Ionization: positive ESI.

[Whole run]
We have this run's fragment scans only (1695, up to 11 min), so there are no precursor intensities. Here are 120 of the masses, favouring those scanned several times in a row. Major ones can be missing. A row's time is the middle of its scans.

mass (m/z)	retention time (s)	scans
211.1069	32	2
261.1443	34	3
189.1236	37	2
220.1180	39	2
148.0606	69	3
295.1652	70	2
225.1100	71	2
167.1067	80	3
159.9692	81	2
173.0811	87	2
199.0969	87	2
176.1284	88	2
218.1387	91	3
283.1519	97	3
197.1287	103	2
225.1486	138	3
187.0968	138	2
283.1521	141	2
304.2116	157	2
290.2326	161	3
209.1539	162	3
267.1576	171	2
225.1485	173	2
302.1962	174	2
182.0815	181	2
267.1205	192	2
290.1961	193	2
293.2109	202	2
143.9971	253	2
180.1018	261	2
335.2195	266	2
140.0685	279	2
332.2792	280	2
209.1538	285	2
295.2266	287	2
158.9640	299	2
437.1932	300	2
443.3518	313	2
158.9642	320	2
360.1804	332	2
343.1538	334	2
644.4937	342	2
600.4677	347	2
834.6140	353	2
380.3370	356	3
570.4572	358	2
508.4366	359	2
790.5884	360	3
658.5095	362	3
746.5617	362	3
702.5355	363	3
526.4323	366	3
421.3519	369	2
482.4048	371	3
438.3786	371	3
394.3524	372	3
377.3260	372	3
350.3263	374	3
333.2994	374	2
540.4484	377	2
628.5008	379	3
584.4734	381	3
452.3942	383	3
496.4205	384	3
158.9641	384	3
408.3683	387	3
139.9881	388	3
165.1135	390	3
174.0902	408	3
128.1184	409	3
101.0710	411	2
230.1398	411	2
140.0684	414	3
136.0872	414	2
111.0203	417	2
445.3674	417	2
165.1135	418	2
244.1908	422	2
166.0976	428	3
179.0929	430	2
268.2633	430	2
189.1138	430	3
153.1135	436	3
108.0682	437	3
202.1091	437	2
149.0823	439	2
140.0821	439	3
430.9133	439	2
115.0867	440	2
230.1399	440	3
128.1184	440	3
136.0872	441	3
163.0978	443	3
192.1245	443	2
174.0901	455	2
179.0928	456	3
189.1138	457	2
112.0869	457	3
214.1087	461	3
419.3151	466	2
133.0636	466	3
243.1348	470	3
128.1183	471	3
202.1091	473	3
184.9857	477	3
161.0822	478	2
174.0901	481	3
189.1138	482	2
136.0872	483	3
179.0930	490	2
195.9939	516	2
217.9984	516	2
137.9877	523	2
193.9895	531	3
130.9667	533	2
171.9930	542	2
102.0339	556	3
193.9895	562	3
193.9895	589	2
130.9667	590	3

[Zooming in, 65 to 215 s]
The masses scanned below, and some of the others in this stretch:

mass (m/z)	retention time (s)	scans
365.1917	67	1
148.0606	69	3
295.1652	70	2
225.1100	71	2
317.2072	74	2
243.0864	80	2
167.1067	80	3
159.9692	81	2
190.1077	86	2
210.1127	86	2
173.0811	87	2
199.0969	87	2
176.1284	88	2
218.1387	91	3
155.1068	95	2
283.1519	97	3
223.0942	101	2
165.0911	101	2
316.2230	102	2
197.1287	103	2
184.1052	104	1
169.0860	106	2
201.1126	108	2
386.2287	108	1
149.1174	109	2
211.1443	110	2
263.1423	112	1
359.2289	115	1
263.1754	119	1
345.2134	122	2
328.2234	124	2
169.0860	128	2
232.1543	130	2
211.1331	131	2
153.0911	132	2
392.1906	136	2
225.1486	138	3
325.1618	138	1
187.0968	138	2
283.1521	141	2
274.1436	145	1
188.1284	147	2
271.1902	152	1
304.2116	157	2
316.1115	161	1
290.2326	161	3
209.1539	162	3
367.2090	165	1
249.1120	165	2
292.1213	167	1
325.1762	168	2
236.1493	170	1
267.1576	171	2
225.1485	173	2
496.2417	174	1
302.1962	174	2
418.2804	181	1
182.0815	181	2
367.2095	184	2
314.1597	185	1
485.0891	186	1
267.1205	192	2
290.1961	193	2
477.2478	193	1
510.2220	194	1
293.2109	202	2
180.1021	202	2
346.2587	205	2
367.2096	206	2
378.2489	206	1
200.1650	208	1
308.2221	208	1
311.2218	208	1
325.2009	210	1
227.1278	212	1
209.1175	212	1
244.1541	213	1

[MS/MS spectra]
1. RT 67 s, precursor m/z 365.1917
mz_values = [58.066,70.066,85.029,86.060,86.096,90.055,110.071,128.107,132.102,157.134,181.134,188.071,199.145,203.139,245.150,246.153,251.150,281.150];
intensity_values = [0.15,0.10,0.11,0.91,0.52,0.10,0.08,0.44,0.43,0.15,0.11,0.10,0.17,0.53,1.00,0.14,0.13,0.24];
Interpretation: C15H29N2O8+; most likely C15H28N2O8 as [M+H]+. No structure assigned. Confidence 0.92. Class: Carboxylic acids and derivatives.

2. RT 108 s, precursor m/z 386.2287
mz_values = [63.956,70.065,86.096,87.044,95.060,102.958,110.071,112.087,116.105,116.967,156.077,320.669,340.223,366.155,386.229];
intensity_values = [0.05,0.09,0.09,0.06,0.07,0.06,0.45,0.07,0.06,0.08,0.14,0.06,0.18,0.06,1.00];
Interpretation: Assigned ions: 340.223 C17H30N3O4+, 156.077 C6H10N3O2+, 110.071 C5H8N3+. Ion formula probably C18H32N3O6+. Confidence 0.89. Class: Carboxylic acids and derivatives.

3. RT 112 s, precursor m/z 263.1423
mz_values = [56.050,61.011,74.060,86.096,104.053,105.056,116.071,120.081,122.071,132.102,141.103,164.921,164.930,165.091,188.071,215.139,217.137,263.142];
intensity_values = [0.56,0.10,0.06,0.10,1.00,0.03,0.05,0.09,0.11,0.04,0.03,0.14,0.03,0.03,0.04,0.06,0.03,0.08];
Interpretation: Assigned product ions: 104.053 C4H10NS+, 56.050 C3H6N+. C11H23N2O3S+; most likely C11H22N2O3S as [M+H]+. No structure assigned. Confidence 0.96. Class: Carboxylic acids and derivatives.

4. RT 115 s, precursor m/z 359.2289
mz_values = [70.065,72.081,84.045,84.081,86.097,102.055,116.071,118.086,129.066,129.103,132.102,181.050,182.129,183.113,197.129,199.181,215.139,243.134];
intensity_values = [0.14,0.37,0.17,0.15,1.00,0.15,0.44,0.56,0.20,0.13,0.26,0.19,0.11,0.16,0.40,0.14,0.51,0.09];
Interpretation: Fragment formulas: 215.139 C10H19N2O3+, 197.129 C10H17N2O2+, 118.086 C5H12NO2+, 116.071 C5H10NO2+, 86.097 C5H12N+, 72.081 C4H10N+. C16H31N4O5+; most likely C16H30N4O5 as [M+H]+. No structure assigned. Confidence 0.94.

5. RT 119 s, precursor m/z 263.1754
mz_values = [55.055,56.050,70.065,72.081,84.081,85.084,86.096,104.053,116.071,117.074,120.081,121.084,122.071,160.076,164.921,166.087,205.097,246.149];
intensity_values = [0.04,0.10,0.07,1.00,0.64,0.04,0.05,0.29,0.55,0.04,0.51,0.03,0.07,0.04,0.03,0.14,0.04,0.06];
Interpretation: Fragments: 120.081 C8H10N+, 116.071 C5H10NO2+, 84.081 C5H10N+, 72.081 C4H10N+. Ion formula C15H23N2O2+; adduct and structure open. Confidence 0.94.

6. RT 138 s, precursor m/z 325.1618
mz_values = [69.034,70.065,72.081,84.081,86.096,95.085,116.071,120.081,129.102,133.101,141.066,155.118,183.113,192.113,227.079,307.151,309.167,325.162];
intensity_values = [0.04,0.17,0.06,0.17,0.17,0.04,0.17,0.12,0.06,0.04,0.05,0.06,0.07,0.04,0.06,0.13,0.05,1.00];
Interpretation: Peaks explained: 116.071 C5H10NO2+, 84.081 C5H10N+. Ion formula probably C13H21N6O4+. Confidence 0.69.

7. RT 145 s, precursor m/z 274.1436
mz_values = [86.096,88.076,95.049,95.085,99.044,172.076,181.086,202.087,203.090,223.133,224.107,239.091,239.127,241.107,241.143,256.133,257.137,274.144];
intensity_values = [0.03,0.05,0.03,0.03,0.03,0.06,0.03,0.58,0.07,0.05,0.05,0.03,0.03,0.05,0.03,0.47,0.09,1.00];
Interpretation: Assigned product ions: 256.133 C16H18NO2+, 224.107 C15H14NO+, 202.087 C12H12NO2+, 172.076 C11H10NO+, 88.076 C4H10NO+, 86.096 C5H12N+. Ion formula C16H20NO3+; adduct and structure open. Confidence 0.99.
Structure candidates, most likely first:
Edulinine, COc1c(CC(O)C(C)(C)O)c(=O)n(C)c2ccccc12 as [M+H-H2O]+: 0.07
Orijanone, COc1c(CC(=O)C(C)C)c(=O)n(C)c2ccccc12 as [M+H]+: 0.05
COc1c2c(nc3c(C)cccc13)OC(C(C)(C)O)C2 as [M+H]+ (in silico): 0.03
something else: 0.85

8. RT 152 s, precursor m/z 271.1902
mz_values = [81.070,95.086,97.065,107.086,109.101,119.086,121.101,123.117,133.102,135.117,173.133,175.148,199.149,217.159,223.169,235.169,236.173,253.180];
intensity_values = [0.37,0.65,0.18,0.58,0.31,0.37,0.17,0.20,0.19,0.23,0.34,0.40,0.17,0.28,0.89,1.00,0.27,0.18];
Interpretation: Fragment formulas: 235.169 C15H23O2+, 223.169 C14H23O2+, 95.086 C7H11+. Formula C15H26O4 ([M+H]+), rings plus double bonds: 3. No structure assigned.

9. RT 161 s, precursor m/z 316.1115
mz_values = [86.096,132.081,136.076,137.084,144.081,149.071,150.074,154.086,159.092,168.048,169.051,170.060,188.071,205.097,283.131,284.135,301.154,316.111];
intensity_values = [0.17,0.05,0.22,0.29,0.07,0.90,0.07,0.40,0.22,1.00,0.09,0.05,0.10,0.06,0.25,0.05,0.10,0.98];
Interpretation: Fragments: 168.048 C8H10NOS+, 149.071 C8H9N2O+. C16H18N3O2S+; most likely C16H17N3O2S as [M+H]+. No structure assigned. Confidence 0.99. Class: Benzimidazoles.

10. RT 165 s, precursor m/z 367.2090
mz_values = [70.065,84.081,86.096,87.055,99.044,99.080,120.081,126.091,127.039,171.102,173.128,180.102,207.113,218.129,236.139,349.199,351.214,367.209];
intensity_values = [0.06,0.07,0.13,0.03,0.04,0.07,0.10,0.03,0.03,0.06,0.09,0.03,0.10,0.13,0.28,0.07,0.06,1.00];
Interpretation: Fragment formulas: 236.139 C12H18N3O2+, 218.129 C12H16N3O+, 207.113 C11H15N2O2+, 173.128 C8H17N2O2+, 120.081 C8H10N+, 86.096 C5H12N+. The ion is best explained as C16H27N6O4+.

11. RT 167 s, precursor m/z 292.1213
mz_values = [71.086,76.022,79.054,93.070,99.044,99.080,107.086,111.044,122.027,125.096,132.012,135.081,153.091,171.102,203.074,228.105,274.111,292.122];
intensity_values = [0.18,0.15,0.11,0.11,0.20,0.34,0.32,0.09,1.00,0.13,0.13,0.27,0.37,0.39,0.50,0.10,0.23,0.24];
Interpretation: Fragment formulas: 203.074 C9H15O3S+, 171.102 C9H15O3+, 122.027 C3H8NO2S+. C12H22NO5S+; most likely C12H21NO5S as [M+H]+. No structure assigned. Confidence 0.97. Class: Carboxylic acids and derivatives.

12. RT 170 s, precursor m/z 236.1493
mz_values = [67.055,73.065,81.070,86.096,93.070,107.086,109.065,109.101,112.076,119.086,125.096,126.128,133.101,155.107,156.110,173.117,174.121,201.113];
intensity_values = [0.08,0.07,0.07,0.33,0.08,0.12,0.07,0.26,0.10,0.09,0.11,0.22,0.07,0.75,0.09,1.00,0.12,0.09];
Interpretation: Fragment formulas: 173.117 C9H17O3+, 155.107 C9H15O2+. Ion formula C10H22NO5+; adduct and structure open. Confidence 0.98.

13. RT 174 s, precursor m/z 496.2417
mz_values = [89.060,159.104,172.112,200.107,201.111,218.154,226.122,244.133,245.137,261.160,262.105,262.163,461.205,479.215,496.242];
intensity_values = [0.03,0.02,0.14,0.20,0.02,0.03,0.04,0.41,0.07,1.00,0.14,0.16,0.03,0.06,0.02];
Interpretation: Neutral losses: H3N (ammonia) to 479.215. Level 2: Silodosin | C25H32F3N3O4 | [M+H]+ | CC(Cc1cc2c(c(C(N)=O)c1)N(CCCO)CC2)NCCOc1ccccc1OCC(F)(F)F. Class: Indoles and derivatives.

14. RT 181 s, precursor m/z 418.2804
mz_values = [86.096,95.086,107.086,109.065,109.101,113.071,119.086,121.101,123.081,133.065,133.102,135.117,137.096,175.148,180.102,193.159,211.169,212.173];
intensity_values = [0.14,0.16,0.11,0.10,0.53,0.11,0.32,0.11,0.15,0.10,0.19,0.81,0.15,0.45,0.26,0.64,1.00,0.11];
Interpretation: Fragment formulas: 211.169 C13H23O2+, 193.159 C13H21O+, 135.117 C10H15+, 109.101 C8H13+. Ion formula C21H40NO7+; adduct and structure open. Confidence 0.93.

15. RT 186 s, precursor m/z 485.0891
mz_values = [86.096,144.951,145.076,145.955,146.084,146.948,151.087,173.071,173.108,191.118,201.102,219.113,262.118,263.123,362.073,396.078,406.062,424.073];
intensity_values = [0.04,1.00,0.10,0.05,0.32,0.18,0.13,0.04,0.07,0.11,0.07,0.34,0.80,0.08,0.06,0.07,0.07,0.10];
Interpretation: Assigned ions: 262.118 C13H16N3O3+, 219.113 C12H15N2O2+, 144.951 C5H2ClOS+. Tentatively O=C(O)C(=O)N(CCO)c1ccc(N2CC(CNC(=O)c3ccc(Cl)s3)OC2=O)cc1 (C19H18ClN3O7S, [M+NH4]+). Confidence 0.62.
Structure candidates for C19H18ClN3O7S [M+NH4]+, most likely first:
O=C(O)C(=O)N(CCO)c1ccc(N2CC(CNC(=O)c3ccc(Cl)s3)OC2=O)cc1: 0.62
something else: 0.38

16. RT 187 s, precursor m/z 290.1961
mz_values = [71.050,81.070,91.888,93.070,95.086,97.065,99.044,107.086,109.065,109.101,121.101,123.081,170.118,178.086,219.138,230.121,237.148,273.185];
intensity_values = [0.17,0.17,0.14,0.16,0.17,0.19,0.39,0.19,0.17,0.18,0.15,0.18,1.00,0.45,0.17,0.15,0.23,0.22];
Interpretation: Fragments: 237.148 C14H21O3+, 170.118 C9H16NO2+, 123.081 C8H11O+, 107.086 C8H11+, 99.044 C5H7O2+, 97.065 C6H9O+. Ion formula C14H28NO5+; adduct and structure open. Confidence 0.94.

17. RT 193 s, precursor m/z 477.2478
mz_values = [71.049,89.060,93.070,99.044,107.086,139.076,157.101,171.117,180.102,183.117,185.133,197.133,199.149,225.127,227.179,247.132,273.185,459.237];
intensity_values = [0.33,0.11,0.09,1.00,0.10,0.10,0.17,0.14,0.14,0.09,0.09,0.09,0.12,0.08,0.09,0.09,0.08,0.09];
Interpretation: Fragment formulas: 157.101 C12H13+, 99.044 C5H7O2+, 71.049 C4H7O+. Ion formula C26H37O8+; adduct and structure open. Confidence 0.99.

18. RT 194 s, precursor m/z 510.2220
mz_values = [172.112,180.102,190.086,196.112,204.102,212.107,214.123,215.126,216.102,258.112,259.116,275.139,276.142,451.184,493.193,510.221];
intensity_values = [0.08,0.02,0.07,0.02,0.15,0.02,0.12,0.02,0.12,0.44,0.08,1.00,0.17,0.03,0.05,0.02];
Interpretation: Peaks explained: 275.139 C15H19N2O3+, 258.112 C15H16NO3+, 216.102 C13H14NO2+, 204.102 C12H14NO2+. Tentatively CC(Cc1cc2c(c(C(N)=O)c1)N(CCC(=O)O)CC2)NCCOc1ccccc1OCC(F)(F)F (C25H30F3N3O5, [M+H]+). Confidence 0.62. Class: Indoles and derivatives.
Structure candidates for C25H30F3N3O5 [M+H]+, most likely first:
CC(Cc1cc2c(c(C(N)=O)c1)N(CCC(=O)O)CC2)NCCOc1ccccc1OCC(F)(F)F: 0.62
something else: 0.38

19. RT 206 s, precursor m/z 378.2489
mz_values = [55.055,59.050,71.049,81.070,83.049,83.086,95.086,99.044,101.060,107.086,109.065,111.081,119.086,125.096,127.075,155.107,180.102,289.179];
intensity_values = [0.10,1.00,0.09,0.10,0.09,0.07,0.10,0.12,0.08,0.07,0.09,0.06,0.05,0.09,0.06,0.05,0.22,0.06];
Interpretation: Assigned ions: 180.102 C10H14NO2+, 99.044 C5H7O2+, 95.086 C7H11+, 81.070 C6H9+, 59.050 C3H7O+, 55.055 C4H7+. Ion formula C18H36NO7+; adduct and structure open. Confidence 0.99.

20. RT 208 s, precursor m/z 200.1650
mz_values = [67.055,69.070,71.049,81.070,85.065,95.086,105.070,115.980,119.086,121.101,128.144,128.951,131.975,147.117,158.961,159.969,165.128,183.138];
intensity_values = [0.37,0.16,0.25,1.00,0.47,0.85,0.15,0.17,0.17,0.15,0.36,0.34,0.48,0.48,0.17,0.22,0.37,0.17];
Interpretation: Fragments: 147.117 C11H15+, 95.086 C7H11+, 85.065 C5H9O+, 81.070 C6H9+. Ion formula C11H22NO2+; adduct and structure open. Confidence 0.96.

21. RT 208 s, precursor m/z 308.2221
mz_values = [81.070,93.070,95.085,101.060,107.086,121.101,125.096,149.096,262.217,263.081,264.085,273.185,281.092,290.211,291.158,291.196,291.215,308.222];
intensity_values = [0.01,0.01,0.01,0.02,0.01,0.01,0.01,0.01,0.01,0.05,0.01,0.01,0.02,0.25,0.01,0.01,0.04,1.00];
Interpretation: Assigned product ions: 290.211 C18H28NO2+, 101.060 C5H9O2+. Ion formula C18H30NO3+; adduct and structure open. Confidence 0.99.

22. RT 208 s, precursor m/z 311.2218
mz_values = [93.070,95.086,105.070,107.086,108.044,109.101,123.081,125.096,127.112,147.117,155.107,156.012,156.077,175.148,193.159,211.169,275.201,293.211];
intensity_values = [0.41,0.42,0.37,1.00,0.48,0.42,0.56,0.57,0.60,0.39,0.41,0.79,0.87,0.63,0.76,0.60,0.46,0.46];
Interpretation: Assigned product ions: 211.169 C13H23O2+, 193.159 C13H21O+, 175.148 C13H19+, 127.112 C8H15O+, 125.096 C8H13O+, 107.086 C8H11+. Ion formula C18H31O4+; adduct and structure open. Confidence 0.99.

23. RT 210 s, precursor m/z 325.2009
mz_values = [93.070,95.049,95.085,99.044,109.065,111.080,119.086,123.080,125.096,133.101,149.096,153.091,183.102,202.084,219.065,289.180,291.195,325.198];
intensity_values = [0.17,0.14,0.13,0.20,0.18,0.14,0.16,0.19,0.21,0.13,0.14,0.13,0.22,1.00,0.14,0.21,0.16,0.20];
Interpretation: Ion formula C18H29O5+; adduct and structure open. Confidence 0.97.

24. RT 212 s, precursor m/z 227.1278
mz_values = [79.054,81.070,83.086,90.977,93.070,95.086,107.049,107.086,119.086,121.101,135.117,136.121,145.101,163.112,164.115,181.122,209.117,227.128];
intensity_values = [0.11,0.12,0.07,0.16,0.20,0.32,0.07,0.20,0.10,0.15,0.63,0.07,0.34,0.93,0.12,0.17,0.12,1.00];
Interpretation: Assigned product ions: 163.112 C11H15O+, 145.101 C11H13+, 135.117 C10H15+, 107.086 C8H11+, 95.086 C7H11+, 93.070 C7H9+. Ion formula C12H19O4+; adduct and structure open. Confidence 1.00.

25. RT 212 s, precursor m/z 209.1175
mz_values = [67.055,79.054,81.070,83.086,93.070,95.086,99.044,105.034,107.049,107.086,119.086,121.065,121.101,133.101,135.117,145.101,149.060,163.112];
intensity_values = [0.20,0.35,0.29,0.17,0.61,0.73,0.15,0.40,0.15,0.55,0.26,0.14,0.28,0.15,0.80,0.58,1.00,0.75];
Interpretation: Fragments: 163.112 C11H15O+, 149.060 C9H9O2+, 135.117 C10H15+, 95.086 C7H11+. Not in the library, but it fragments like Dihydroactinidiolide (CC1(C)CCCC2(C)OC(=O)C=C12) offset by +27.9949 = +CO. Likely C12H16O3, observed as [M+H]+. The link is tentative.

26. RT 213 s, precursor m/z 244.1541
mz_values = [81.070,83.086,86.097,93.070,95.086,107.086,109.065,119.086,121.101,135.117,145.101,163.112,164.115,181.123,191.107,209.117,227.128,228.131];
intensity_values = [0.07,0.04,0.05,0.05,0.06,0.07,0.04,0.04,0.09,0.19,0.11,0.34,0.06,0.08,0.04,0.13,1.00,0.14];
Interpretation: Assigned ions: 227.128 C12H19O4+, 163.112 C11H15O+. Ion formula C12H22NO4+; adduct and structure open. Confidence 1.00.

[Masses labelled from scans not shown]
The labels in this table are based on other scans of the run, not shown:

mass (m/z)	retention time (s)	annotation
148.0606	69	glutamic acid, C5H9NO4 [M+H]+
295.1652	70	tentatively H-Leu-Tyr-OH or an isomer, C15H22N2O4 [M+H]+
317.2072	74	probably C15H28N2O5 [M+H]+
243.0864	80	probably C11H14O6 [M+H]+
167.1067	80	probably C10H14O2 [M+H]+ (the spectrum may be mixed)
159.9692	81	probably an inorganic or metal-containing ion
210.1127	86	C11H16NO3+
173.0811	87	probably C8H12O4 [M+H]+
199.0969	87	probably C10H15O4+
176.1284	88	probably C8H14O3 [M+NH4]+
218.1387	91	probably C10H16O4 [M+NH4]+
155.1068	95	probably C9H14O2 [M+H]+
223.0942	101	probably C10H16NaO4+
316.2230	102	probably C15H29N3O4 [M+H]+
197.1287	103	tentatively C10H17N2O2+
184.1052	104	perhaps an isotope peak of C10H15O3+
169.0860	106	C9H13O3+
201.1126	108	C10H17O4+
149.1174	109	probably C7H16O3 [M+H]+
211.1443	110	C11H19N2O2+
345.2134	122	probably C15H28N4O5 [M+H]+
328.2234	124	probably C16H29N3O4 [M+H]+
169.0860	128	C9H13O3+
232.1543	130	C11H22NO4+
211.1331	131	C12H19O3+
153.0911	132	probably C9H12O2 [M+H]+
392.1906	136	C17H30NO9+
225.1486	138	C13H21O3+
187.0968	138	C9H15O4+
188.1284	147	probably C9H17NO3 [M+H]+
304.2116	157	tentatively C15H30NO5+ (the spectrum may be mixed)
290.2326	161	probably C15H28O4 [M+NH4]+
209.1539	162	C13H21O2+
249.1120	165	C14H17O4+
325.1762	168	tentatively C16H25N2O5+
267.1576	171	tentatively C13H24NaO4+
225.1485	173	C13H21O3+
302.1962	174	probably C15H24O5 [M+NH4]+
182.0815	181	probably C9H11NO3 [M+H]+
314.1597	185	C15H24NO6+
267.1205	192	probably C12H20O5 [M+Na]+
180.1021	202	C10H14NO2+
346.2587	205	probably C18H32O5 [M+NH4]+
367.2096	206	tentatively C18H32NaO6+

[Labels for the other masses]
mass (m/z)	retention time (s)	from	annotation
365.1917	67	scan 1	probably C15H28N2O8 [M+H]+
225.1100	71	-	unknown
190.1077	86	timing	probably [M+NH4]+ of the molecule that gives 173.0811 (C8H12O4)
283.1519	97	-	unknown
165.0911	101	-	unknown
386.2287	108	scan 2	tentatively C18H32N3O6+
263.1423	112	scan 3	probably C11H22N2O3S [M+H]+
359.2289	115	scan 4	probably C16H30N4O5 [M+H]+
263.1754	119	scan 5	C15H23N2O2+
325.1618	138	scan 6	tentatively C13H21N6O4+
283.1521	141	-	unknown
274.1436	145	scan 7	C16H20NO3+
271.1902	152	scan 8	probably C15H26O4 [M+H]+
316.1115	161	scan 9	probably C16H17N3O2S [M+H]+
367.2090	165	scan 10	C16H27N6O4+
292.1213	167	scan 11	probably C12H21NO5S [M+H]+
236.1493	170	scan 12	C10H22NO5+
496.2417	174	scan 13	putatively Silodosin, C25H32F3N3O4 [M+H]+
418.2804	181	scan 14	C21H40NO7+
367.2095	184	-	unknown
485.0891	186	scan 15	tentatively O=C(O)C(=O)N(CCO)c1ccc(N2CC(CNC(=O)c3ccc(Cl)s3)OC2=O)cc1, C19H18ClN3O7S [M+NH4]+
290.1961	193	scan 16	C14H28NO5+
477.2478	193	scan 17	C26H37O8+
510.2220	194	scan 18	tentatively CC(Cc1cc2c(c(C(N)=O)c1)N(CCC(=O)O)CC2)NCCOc1ccccc1OCC(F)(F)F, C25H30F3N3O5 [M+H]+
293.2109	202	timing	probably [M+H-2H2O]+ of the molecule that gives 346.2587 (C18H32O5)
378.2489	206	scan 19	C18H36NO7+
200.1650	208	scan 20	C11H22NO2+
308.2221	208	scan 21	C18H30NO3+
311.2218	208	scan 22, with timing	probably [M+H-H2O]+ of the molecule that gives 346.2587 (C18H32O5)
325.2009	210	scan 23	C18H29O5+
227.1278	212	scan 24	C12H19O4+
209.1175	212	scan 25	probably C12H16O3 [M+H]+
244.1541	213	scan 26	C12H22NO4+

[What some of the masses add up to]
- At 87 s, 2 masses probably come from one molecule, C8H12O4: 173.0811 [M+H]+ and 190.1077 [M+NH4]+.
- At 205 s, 3 masses probably come from one molecule, C18H32O5: 346.2587 [M+NH4]+, 311.2218 [M+H-H2O]+ and 293.2109 [M+H-2H2O]+.